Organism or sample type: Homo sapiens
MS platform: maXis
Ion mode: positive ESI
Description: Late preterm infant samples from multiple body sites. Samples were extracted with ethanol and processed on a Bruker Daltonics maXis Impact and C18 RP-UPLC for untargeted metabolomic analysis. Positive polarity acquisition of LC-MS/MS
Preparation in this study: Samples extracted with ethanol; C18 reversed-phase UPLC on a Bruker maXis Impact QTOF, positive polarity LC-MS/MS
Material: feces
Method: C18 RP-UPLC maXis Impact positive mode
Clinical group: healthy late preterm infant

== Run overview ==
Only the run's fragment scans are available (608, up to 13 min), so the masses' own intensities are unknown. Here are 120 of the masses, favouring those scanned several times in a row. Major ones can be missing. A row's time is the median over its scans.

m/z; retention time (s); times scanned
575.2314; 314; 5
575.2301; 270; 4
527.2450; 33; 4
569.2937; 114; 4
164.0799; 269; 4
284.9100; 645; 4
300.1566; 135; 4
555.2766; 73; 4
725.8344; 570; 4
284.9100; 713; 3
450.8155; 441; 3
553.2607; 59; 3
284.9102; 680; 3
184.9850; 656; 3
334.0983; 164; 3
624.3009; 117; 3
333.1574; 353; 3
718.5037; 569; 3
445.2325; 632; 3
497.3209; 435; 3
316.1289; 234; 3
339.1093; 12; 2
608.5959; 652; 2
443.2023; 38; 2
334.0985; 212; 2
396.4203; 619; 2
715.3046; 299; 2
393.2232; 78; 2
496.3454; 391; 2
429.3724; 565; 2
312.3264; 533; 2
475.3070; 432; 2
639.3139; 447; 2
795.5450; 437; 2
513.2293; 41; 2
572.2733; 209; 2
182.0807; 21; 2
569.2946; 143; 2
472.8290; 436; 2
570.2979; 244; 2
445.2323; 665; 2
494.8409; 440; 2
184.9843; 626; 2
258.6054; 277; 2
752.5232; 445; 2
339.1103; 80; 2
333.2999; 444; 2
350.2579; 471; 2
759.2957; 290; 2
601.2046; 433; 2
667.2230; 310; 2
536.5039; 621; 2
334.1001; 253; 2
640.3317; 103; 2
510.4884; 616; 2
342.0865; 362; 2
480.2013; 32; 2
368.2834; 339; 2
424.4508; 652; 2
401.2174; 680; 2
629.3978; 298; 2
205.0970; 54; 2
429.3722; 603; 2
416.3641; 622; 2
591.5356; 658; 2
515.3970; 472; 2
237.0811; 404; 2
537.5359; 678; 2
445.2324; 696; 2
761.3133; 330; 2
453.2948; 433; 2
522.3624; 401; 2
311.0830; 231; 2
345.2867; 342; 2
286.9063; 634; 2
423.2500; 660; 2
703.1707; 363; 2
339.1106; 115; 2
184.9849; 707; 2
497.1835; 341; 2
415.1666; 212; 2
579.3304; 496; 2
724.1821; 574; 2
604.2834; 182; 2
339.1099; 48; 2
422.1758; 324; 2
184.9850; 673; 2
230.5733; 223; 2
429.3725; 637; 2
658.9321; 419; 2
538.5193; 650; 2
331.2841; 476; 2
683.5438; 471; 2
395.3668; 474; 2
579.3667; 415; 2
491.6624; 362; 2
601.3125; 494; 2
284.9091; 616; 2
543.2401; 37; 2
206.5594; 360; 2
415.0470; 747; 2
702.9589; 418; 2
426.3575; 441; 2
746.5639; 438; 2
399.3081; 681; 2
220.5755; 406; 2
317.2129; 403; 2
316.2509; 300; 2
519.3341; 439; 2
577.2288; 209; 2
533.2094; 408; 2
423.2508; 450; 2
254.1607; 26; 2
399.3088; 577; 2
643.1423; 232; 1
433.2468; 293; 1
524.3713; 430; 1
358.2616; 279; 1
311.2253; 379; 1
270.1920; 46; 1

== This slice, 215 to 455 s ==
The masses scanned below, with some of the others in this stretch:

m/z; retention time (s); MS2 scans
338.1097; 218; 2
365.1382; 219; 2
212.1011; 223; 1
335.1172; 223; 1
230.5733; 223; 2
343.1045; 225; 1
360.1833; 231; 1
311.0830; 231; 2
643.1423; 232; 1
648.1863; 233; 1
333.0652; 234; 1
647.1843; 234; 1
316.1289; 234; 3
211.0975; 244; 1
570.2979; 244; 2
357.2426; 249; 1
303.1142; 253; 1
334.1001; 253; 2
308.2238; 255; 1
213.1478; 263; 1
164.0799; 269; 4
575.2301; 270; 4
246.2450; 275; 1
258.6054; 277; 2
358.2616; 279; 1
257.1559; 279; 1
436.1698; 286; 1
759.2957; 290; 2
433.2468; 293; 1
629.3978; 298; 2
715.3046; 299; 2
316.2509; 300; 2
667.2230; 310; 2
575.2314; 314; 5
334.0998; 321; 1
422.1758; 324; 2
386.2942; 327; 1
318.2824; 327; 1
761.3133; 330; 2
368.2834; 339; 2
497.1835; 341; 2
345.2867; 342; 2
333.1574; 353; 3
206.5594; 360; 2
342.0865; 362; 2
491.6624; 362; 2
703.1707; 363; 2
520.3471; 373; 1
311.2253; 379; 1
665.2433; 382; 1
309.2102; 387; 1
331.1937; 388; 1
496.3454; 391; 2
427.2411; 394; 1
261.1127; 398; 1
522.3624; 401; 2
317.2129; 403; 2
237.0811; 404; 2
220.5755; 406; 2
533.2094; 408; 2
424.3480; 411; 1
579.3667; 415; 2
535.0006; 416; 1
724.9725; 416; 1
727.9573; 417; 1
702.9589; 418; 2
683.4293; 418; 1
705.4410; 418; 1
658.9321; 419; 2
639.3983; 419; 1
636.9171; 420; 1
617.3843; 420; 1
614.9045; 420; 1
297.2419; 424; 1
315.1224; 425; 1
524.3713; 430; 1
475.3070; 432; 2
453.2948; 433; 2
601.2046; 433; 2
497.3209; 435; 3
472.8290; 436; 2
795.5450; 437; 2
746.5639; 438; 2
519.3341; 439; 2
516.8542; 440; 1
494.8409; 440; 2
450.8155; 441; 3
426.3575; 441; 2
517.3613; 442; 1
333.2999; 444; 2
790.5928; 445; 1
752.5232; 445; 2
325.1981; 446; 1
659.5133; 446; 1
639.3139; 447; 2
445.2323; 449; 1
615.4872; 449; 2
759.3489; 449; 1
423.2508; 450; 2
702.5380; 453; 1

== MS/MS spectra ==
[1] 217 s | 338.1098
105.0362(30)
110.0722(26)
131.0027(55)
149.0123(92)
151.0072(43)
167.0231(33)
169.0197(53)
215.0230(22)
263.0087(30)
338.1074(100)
Ion formula probably C18H18NaO5+. What was isolated is the M+1 isotope of that ion.

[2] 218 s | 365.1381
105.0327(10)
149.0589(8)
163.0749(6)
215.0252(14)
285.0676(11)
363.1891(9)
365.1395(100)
Ion formula probably C20H22NaO5+. This scan alone may not settle the call.

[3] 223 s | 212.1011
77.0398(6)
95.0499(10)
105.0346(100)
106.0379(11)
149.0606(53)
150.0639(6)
Tentatively 2-(2-Hydroxyethoxy)ethyl benzoate, O=C(OCCOCCO)c1ccccc1 (C11H14O4, [M+H]+). What was isolated is the M+1 isotope of that ion. Estimated probability 0.67.

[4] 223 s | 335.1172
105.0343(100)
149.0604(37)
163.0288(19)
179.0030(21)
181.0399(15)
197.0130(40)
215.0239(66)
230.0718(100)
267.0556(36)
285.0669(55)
Precursor loses C5H8 to 267.0556. Ranked ion formulas (unconfirmed): C15H19N4O3S+, score 0.36. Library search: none.

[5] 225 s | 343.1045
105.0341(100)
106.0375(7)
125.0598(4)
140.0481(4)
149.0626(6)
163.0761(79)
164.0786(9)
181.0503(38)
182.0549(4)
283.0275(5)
Tentatively COc1cc(C(=O)OCC2OC(O)C(O)C(O)C2O)cc(OC)c1O or a related isomer (C15H20O10, [M+H-H2O]+). Estimated probability 0.51.
Structure candidates for C15H20O10 [M+H-H2O]+, most likely first:
  COc1cc(C(=O)OCC2OC(O)C(O)C(O)C2O)cc(OC)c1O: 0.30
  Benzoic acid + 1O, 2MeO, O-Hex, COc1cc(C(=O)OC2OC(CO)C(O)C(O)C2O)cc(OC)c1O: 0.08
  COc1cc(C(=O)OC2C(O)OC(CO)C(O)C2O)cc(OC)c1O: 0.05
  COc1cc(C(=O)OC2C(O)C(O)OC(CO)C2O)cc(OC)c1O (in silico): 0.04
  none of these: 0.53
Peak assignments:
  m/z 105.0341 C7H5O+
  m/z 163.0761 C10H11O2+ (loss of C5H8O7)
  m/z 181.0503 C9H9O4+ (loss of C6H10O5)

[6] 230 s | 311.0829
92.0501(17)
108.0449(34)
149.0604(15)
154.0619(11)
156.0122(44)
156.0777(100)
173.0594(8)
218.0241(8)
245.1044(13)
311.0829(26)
Likely Sulfadimethoxine, COc1cc(NS(=O)(=O)c2ccc(N)cc2)nc(OC)n1 (C12H14N4O4S, [M+H]+). Estimated probability 0.79. Class: Benzene and substituted derivatives.
Structure candidates for C12H14N4O4S [M+H]+, most likely first:
  Sulfadimethoxine, COc1cc(NS(=O)(=O)c2ccc(N)cc2)nc(OC)n1: 0.79
  sulphamoprine, COc1cc(OC)nc(NS(=O)(=O)c2ccc(N)cc2)n1: 0.09
  Sulfadoxine, COc1ncnc(NS(=O)(=O)c2ccc(N)cc2)c1OC: 0.05
  none of these: 0.07
Peak assignments:
  m/z 92.0501 C6H6N+ (*c1ccc(N)cc1)
  m/z 108.0449 C6H6NO+
  m/z 149.0604 C9H9O2+ (loss of C3H6N4O2S)
  m/z 154.0619 C6H8N3O2+ (*Nc1cc(OC)nc(OC)n1)
  m/z 156.0122 C6H6NO2S+ (*S(=O)(=O)c1ccc(N)cc1)
  m/z 156.0777 C6H10N3O2+ (*Nc1cc(OC)nc(OC)n1)
  m/z 218.0241 C6H8N3O4S+ (*S(=O)(=O)Nc1cc(OC)nc(OC)n1)
  m/z 245.1044 C12H13N4O2+ (loss of H2O2S)
  m/z 311.0829 precursor

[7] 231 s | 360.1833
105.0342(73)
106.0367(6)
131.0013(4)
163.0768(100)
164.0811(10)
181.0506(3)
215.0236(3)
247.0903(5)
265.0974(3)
Tentatively Di(propylene glycol) dibenzoate, CC(COCC(C)OC(=O)c1ccccc1)OC(=O)c1ccccc1 (C20H22O5, [M+NH4]+). Estimated probability 0.62.
Structure candidates for C20H22O5 [M+NH4]+, most likely first:
  Di(propylene glycol) dibenzoate, CC(COCC(C)OC(=O)c1ccccc1)OC(=O)c1ccccc1: 0.62
  2-(2-benzoyloxypropoxy)propyl benzoate, CC(COC(=O)c1ccccc1)OCC(C)OC(=O)c1ccccc1: 0.14
  2-(1-benzoyloxypropan-2-yloxy)propyl benzoate, CC(COC(=O)c1ccccc1)OC(C)COC(=O)c1ccccc1: 0.06
  3-(3-benzoyloxypropoxy)propyl benzoate, O=C(OCCCOCCCOC(=O)c1ccccc1)c1ccccc1: 0.04
  none of these: 0.14
Peak assignments:
  m/z 105.0342 C7H5O+
  m/z 163.0768 C10H11O2+ (loss of C10H15NO3)

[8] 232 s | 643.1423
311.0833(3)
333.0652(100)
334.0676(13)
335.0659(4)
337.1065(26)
Appears at about the same time as scan 6, and the two masses fit one molecule, C12H14N4O4S, as [M+H]+ there and [2M+Na]+ here. The ion is then C24H28N8NaO8S2+.

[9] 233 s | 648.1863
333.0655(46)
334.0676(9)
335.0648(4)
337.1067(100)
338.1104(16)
No formula scored well. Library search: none.

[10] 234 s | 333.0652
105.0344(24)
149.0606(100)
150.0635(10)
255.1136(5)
Comes out with scan 6, and together they fit one molecule, C12H14N4O4S, as [M+H]+ there and [M+Na]+ here. Likely Sulfadimethoxine, COc1cc(NS(=O)(=O)c2ccc(N)cc2)nc(OC)n1 (C12H14N4O4S, [M+Na]+). Another ion of the same compound would help confirm this. Estimated probability 0.73.
Peak assignments:
  m/z 105.0344 C7H5O+
  m/z 149.0606 C9H9O2+ (loss of C3H5N4NaO2S)

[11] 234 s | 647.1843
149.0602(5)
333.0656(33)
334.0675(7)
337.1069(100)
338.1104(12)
Ranked ion formulas (unconfirmed): C27H35O18+, score 0.49. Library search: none.

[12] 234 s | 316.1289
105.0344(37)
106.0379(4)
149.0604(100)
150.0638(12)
Ranked ion formulas (unconfirmed): C16H18N3O4+, score 0.74. If right, neutral C16H17N3O4, [M+H]+. Assuming C16H18N3O4+: assigned product ions: 149.0604 C9H9O2+, 105.0344 C7H5O+. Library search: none.

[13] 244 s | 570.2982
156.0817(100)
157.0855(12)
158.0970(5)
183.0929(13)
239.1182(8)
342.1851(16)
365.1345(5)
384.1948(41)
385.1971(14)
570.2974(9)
Ion formula probably C29H40N5O7+. Estimated probability 0.60.
Peak assignments:
  m/z 156.0817 C11H10N+
  m/z 158.0970 C11H12N+
  m/z 183.0929 C12H11N2+
  m/z 239.1182 C15H15N2O+
  m/z 342.1851 C24H24NO+
  m/z 570.2974 precursor

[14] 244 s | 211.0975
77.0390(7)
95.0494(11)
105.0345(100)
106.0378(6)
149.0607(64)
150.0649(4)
Likely 2-(2-Hydroxyethoxy)ethyl benzoate, O=C(OCCOCCO)c1ccccc1 (C11H14O4, [M+H]+). Estimated probability 0.75. Class: Benzene and substituted derivatives.
Structure candidates for C11H14O4 [M+H]+, most likely first:
  2-(2-Hydroxyethoxy)ethyl benzoate, O=C(OCCOCCO)c1ccccc1: 0.75
  none of these: 0.25
Peak assignments:
  m/z 77.0390 C6H5+ phenyl
  m/z 95.0494 C6H7O+ (loss of C5H8O3)
  m/z 105.0345 C7H5O+ benzoyl
  m/z 149.0607 C9H9O2+ (*CCOC(=O)c1ccccc1)

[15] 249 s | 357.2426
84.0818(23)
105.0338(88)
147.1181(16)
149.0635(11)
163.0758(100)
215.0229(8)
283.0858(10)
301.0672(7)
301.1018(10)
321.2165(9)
C18H33N2O5+; most likely C18H32N2O5 as [M+H]+. No structure assigned. This scan alone may not settle the call. Estimated probability 0.84.
Peak assignments:
  m/z 84.0818 C5H10N+
  m/z 105.0338 C7H5O+
  m/z 147.1181 C11H15+
  m/z 163.0758 C10H11O2+
  m/z 321.2165 C18H29N2O3+ (loss of 2 H2O)

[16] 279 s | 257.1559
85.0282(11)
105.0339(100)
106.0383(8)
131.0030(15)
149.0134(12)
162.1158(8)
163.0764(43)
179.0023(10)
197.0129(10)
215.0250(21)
Ion formula C17H21O2+; adduct and structure open. Estimated probability 0.98.
Peak assignments:
  m/z 85.0282 C4H5O2+ (loss of C13H16)
  m/z 105.0339 C7H5O+ (loss of C10H16O)
  m/z 163.0764 C10H11O2+ (loss of C7H10)

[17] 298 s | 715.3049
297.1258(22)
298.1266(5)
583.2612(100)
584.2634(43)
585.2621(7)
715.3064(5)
C38H43N4O10+; most likely C38H42N4O10 as [M+H]+. No structure assigned. Estimated probability 0.96.

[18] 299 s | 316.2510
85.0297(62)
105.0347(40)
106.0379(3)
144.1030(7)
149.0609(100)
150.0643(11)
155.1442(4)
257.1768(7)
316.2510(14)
Ion formula C17H34NO4+; adduct and structure open. Estimated probability 1.00.
Peak assignments:
  m/z 85.0297 C4H5O2+
  m/z 105.0347 C7H5O+
  m/z 144.1030 C7H14NO2+ (loss of C10H20O2)
  m/z 149.0609 C9H9O2+
  m/z 257.1768 C14H25O4+ (loss of C3H9N)
  m/z 316.2510 precursor

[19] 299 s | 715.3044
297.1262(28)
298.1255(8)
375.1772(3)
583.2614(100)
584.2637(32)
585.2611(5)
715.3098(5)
C38H43N4O10+; most likely C38H42N4O10 as [M+H]+. No structure assigned. Estimated probability 0.96.

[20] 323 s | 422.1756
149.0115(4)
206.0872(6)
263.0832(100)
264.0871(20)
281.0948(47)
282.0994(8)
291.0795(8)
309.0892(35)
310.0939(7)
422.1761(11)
C23H24N3O5+; most likely C23H23N3O5 as [M+H]+. No structure assigned. Estimated probability 0.90. Class: Harmala alkaloids.
Structure candidates for C23H23N3O5 [M+H]+, most likely first:
  CC(C)CC(NC(=O)c1cc2c([nH]c3ccccc32)c(-c2ccc(CO)o2)n1)C(=O)O (in silico): 0.11
  CCC(C)C(NC(=O)c1cc2c([nH]c3ccccc32)c(-c2ccc(CO)o2)n1)C(=O)O (in silico): 0.08
  none of these: 0.81

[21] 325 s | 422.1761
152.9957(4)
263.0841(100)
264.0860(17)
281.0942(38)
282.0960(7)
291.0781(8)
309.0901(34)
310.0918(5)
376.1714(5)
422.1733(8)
C23H24N3O5+; most likely C23H23N3O5 as [M+H]+. No structure assigned. Estimated probability 0.90.
Structure candidates for C23H23N3O5 [M+H]+, most likely first:
  CC(C)CC(NC(=O)c1cc2c([nH]c3ccccc32)c(-c2ccc(CO)o2)n1)C(=O)O (in silico): 0.11
  CCC(C)C(NC(=O)c1cc2c([nH]c3ccccc32)c(-c2ccc(CO)o2)n1)C(=O)O (in silico): 0.08
  none of these: 0.81

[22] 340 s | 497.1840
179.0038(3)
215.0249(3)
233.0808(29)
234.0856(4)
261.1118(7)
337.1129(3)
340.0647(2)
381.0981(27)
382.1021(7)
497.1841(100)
C25H30NaO9+; most likely C25H30O9 as [M+Na]+. No structure assigned. Estimated probability 0.91.
Peak assignments:
  m/z 381.0981 C19H18NaO7+ (loss of C6H12O2)

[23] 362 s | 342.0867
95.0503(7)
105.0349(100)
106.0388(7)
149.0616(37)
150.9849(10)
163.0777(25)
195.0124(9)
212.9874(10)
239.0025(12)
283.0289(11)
Level 4: C15H14F3N3OS | [M+H]+.
Peak assignments:
  m/z 95.0503 C6H7O+

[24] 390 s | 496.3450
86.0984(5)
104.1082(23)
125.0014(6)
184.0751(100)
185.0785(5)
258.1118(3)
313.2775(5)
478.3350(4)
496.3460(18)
Ion formula C24H51NO7P+; adduct and structure open. Estimated probability 0.99.
Peak assignments:
  m/z 104.1082 C5H14NO+
  m/z 125.0014 C2H6O4P+

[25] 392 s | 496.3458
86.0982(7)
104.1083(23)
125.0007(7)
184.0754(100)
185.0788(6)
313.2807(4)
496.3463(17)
Ion formula C24H51NO7P+; adduct and structure open. Estimated probability 0.99.
Peak assignments:
  m/z 86.0982 C5H12N+
  m/z 104.1083 C5H14NO+
  m/z 125.0007 C2H6O4P+
  m/z 184.0754 C12H10NO+

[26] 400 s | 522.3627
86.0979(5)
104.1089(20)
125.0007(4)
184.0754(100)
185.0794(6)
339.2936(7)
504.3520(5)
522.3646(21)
Ion formula C26H53NO7P+; adduct and structure open. Estimated probability 1.00.
Peak assignments:
  m/z 86.0979 C5H12N+
  m/z 125.0007 C2H6O4P+
  m/z 184.0754 C12H10NO+

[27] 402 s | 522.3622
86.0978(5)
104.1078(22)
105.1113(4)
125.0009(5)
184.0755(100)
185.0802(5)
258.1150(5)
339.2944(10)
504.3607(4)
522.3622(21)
Ion formula C26H53NO7P+; adduct and structure open. Estimated probability 1.00.
Peak assignments:
  m/z 86.0978 C5H12N+
  m/z 104.1078 C5H14NO+
  m/z 125.0009 C2H6O4P+
  m/z 184.0755 C12H10NO+

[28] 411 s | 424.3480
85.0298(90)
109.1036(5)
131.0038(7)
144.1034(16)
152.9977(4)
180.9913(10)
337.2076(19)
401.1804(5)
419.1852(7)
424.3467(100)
Ion formula C25H46NO4+; adduct and structure open. Estimated probability 0.99. Class: Fatty Acyls.
Peak assignments:
  m/z 85.0298 C4H5O2+
  m/z 144.1034 C7H14NO2+
  m/z 424.3467 precursor

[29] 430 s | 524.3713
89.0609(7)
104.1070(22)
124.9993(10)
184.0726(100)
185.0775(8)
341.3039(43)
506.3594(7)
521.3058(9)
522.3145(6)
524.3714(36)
Level 3: LPC 18:0 | C26H54NO7P | [M+H]+.
Peak assignments:
  m/z 104.1070 C5H14NO+
  m/z 124.9993 C2H6O4P+
  m/z 184.0726 C5H15NO4P+
  m/z 341.3039 C21H41O3+ (loss of C5H14NO4P)
  m/z 506.3594 C26H53NO6P+ (loss of H2O)
  m/z 524.3714 precursor

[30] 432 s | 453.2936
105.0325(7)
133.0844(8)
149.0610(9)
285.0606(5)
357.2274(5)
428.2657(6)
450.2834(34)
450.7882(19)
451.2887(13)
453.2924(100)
Ion formula probably C27H42NaO4+. Another ion of the same compound would help confirm this.

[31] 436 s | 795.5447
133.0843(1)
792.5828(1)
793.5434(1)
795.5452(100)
Ion formula C39H80NaO14+; adduct and structure open. Another ion of the same compound would help confirm this.

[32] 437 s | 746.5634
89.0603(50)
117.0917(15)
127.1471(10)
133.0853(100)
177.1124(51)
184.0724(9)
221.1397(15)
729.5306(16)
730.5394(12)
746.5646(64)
C37H80NO13+; most likely C37H76O13 as [M+NH4]+. No structure assigned. Estimated probability 0.94.
Structure candidates for C37H76O13 [M+NH4]+, most likely first:
  CCCCCCCCCCCCCOCCOCCOCCOCCOCCOCCOCCOCCOCCOCCOCCOCCO: 0.34
  CC(C)CCCCCCCCCCOCCOCCOCCOCCOCCOCCOCCOCCOCCOCCOCCOCCO: 0.06
  none of these: 0.60
Peak assignments:
  m/z 89.0603 C4H9O2+
  m/z 117.0917 C6H13O2+
  m/z 127.1471 C9H19+
  m/z 133.0853 C6H13O3+
  m/z 177.1124 C8H17O4+
  m/z 221.1397 C10H21O5+
  m/z 729.5306 C37H77O13+ (loss of NH3)
  m/z 746.5646 precursor

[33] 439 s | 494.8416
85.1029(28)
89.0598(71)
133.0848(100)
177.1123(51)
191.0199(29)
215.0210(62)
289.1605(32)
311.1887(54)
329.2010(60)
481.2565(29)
Small ions: 89.0598 C4H9O2+, 85.1029 C6H13+. Possible markers: 89.0598 (polyethylene glycol unit). No formula scored well. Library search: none.

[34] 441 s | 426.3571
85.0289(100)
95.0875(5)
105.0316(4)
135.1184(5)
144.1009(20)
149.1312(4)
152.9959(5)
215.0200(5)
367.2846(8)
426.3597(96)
Level 3: CAR 18:1 | C25H47NO4 | [M+H]+.
Peak assignments:
  m/z 85.0289 C4H5O2+
  m/z 135.1184 C10H15+
  m/z 144.1009 C7H14NO2+
  m/z 367.2846 C22H39O4+ (loss of C3H9N)
  m/z 426.3597 precursor

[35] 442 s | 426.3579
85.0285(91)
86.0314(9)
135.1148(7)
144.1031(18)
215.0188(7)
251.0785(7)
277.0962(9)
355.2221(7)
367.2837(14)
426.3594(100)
CAR 18:1, C25H47NO4, [M+H]+; acylcarnitine by its class-specific fragments. Double-bond position and branching are not determined.
Peak assignments:
  m/z 85.0285 C4H5O2+
  m/z 135.1148 C10H15+
  m/z 144.1031 C7H14NO2+
  m/z 367.2837 C22H39O4+ (loss of C3H9N)
  m/z 426.3594 precursor

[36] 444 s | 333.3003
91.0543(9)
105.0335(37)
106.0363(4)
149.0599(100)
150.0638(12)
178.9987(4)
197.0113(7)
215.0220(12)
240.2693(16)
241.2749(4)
Ion formula C19H41O4+; adduct and structure open. This scan alone may not settle the call.

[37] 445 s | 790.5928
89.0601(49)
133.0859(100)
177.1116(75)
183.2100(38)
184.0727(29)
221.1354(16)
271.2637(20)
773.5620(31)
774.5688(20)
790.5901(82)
C39H84NO14+; most likely C39H80O14 as [M+NH4]+. No structure assigned. Estimated probability 0.90.
Structure candidates for C39H80O14 [M+NH4]+, most likely first:
  CCCCCCCCCCCCCOCCOCCOCCOCCOCCOCCOCCOCCOCCOCCOCCOCCOCCO: 0.37
  CC(C)CCCCCCCCCCOCCOCCOCCOCCOCCOCCOCCOCCOCCOCCOCCOCCOCCO: 0.06
  none of these: 0.57
Peak assignments:
  m/z 89.0601 C4H9O2+
  m/z 133.0859 C6H13O3+
  m/z 177.1116 C8H17O4+
  m/z 183.2100 C13H27+
  m/z 271.2637 C17H35O2+
  m/z 773.5620 C39H81O14+ (loss of NH3)
  m/z 790.5901 precursor

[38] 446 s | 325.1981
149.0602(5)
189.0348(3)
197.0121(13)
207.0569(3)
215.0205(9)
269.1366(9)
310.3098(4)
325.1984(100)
Ion formula C16H30NaO5+; adduct and structure open. Another ion of the same compound would help confirm this.

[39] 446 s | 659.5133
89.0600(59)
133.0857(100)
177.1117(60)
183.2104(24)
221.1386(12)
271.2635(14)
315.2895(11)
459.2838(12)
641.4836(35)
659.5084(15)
Small ions: 89.0600 C4H9O2+. Possible markers: 89.0600 (polyethylene glycol unit). No formula scored well. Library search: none.

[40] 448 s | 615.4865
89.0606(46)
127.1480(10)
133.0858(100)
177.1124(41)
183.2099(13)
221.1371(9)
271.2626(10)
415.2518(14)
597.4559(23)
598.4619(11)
Precursor loses NH3 to 598.4619. Small ions: 127.1480 C9H19+, 89.0606 C4H9O2+. Possible markers: 89.0606 (polyethylene glycol unit). No formula scored well. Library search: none.

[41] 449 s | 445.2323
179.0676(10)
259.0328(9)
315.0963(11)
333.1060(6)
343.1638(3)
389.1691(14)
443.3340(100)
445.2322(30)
Ion formula probably C20H39NaO7P+. Some main peaks are unassigned, so the spectrum may be mixed.

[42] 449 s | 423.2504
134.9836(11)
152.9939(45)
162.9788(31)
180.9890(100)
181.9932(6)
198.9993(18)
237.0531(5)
Tentatively dibutyl 2-dibutoxyphosphorylbutanedioate, CCCCOC(=O)CC(C(=O)OCCCC)P(=O)(OCCCC)OCCCC (C20H39O7P, [M+H]+). This scan alone may not settle the call. Estimated probability 0.57.
Structure candidates for C20H39O7P [M+H]+, most likely first:
  dibutyl 2-dibutoxyphosphorylbutanedioate, CCCCOC(=O)CC(C(=O)OCCCC)P(=O)(OCCCC)OCCCC: 0.57
  none of these: 0.43
Peak assignments:
  m/z 134.9836 C3H4O4P+
  m/z 152.9939 C3H6O5P+
  m/z 162.9788 C4H4O5P+
  m/z 180.9890 C4H6O6P+
  m/z 198.9993 C4H8O7P+
  m/z 237.0531 C8H14O6P+ (loss of C12H26O)

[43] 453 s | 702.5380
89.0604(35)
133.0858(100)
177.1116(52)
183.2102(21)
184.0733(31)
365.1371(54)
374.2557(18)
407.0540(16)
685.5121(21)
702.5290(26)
Precursor loses NH3 to 685.5121. Small ions: 89.0604 C4H9O2+. Possible markers: 89.0604 (polyethylene glycol unit). No formula scored well. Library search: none.

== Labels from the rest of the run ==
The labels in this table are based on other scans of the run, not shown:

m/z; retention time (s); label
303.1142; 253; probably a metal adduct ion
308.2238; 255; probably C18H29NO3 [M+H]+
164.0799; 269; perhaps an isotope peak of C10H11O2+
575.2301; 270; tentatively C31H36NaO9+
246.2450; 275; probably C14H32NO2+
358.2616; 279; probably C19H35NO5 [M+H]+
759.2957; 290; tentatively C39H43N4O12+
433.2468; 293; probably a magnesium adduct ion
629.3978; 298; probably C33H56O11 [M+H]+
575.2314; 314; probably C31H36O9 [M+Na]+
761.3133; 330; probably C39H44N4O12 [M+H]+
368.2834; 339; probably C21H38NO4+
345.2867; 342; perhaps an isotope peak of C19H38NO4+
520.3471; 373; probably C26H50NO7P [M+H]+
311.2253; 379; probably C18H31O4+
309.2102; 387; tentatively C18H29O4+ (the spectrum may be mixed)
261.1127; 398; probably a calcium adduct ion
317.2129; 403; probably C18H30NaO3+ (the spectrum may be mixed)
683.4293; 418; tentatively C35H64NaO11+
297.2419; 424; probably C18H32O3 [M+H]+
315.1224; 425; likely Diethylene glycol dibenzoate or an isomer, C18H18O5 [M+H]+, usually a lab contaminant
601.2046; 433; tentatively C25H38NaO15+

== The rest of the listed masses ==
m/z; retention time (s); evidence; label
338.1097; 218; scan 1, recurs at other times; perhaps an isotope peak of C18H18NaO5+ (perhaps background, or a peak's tail)
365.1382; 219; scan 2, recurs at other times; tentatively C20H22NaO5+ (perhaps background, or a peak's tail)
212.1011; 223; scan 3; perhaps an isotope peak of C11H15O4+
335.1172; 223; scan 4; unknown
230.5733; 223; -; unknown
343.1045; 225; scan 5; tentatively COc1cc(C(=O)OCC2OC(O)C(O)C(O)C2O)cc(OC)c1O or an isomer, C15H20O10 [M+H-H2O]+
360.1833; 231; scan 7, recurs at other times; tentatively Di(propylene glycol) dibenzoate, C20H22O5 [M+NH4]+, usually a lab contaminant (perhaps background, or a peak's tail)
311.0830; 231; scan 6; likely Sulfadimethoxine, C12H14N4O4S [M+H]+, often an added standard
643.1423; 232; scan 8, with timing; probably [2M+Na]+ of the molecule that gives 311.0830 (likely Sulfadimethoxine), often an added standard
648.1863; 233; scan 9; unknown
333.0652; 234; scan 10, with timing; probably [M+Na]+ of the molecule that gives 311.0830 (likely Sulfadimethoxine), often an added standard
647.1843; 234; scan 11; unknown
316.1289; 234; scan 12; unknown
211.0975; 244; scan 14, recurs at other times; likely 2-(2-Hydroxyethoxy)ethyl benzoate, C11H14O4 [M+H]+, usually a lab contaminant (perhaps background, or a peak's tail)
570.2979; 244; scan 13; tentatively C29H40N5O7+
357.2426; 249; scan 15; probably C18H32N2O5 [M+H]+
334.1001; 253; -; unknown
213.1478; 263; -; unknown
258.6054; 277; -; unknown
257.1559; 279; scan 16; C17H21O2+
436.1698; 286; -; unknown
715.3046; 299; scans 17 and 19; probably C38H42N4O10 [M+H]+
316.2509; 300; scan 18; C17H34NO4+
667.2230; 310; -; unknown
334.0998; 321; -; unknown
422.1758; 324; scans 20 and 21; probably C23H23N3O5 [M+H]+
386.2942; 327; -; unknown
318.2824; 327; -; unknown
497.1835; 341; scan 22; probably C25H30O9 [M+Na]+
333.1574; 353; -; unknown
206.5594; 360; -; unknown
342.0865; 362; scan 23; probably C15H14F3N3OS [M+H]+
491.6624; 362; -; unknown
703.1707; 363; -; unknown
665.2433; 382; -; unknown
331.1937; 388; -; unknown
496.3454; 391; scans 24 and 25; C24H51NO7P+
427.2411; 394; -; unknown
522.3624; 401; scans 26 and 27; C26H53NO7P+
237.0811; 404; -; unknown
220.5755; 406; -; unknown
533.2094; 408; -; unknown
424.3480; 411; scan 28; C25H46NO4+
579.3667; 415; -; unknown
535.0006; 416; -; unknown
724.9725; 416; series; likely a PEG-type polymer or detergent, one of a series with steps of C2H4O
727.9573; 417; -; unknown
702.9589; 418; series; likely a PEG-type polymer or detergent, one of a series with steps of C2H4O
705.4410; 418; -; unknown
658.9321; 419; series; likely a PEG-type polymer or detergent, one of a series with steps of C2H4O
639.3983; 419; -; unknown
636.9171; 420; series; likely a PEG-type polymer or detergent, one of a series with steps of C2H4O
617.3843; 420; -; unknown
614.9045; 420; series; likely a PEG-type polymer or detergent, one of a series with steps of C2H4O
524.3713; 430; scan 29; LPC 18:0, C26H54NO7P [M+H]+
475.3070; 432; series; likely a PEG-type polymer or detergent, one of a series with steps of C2H4O
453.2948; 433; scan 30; tentatively C27H42NaO4+, in a PEG-type series, so probably a contaminant
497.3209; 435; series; likely a PEG-type polymer or detergent, one of a series with steps of C2H4O
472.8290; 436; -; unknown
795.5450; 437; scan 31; probably C39H80NaO14+
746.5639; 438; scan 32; probably C37H76O13 [M+NH4]+
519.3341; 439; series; likely a PEG-type polymer or detergent, one of a series with steps of C2H4O
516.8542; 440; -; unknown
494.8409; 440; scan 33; unknown
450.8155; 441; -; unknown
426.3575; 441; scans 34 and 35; CAR 18:1, C25H47NO4 [M+H]+
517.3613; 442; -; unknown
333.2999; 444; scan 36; probably C19H41O4+
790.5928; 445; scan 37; probably C39H80O14 [M+NH4]+
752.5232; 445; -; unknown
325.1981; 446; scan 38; probably C16H30NaO5+
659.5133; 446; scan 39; unknown
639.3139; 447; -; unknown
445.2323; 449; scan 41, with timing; probably [M+Na]+ of the molecule that gives 423.2508 (tentatively dibutyl 2-dibutoxyphosphorylbutanedioate), usually a lab contaminant
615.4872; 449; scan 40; unknown
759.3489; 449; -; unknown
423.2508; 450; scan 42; tentatively dibutyl 2-dibutoxyphosphorylbutanedioate, C20H39O7P [M+H]+, usually a lab contaminant
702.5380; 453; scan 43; unknown

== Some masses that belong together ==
- At 231 s, 3 masses probably come from one molecule, likely Sulfadimethoxine (C12H14N4O4S), often an added standard: 311.0830 [M+H]+, 333.0652 [M+Na]+ and 643.1423 [2M+Na]+.
- At 450 s, 2 masses probably come from one molecule, tentatively dibutyl 2-dibutoxyphosphorylbutanedioate (C20H39O7P), usually a lab contaminant: 423.2508 [M+H]+ and 445.2323 [M+Na]+.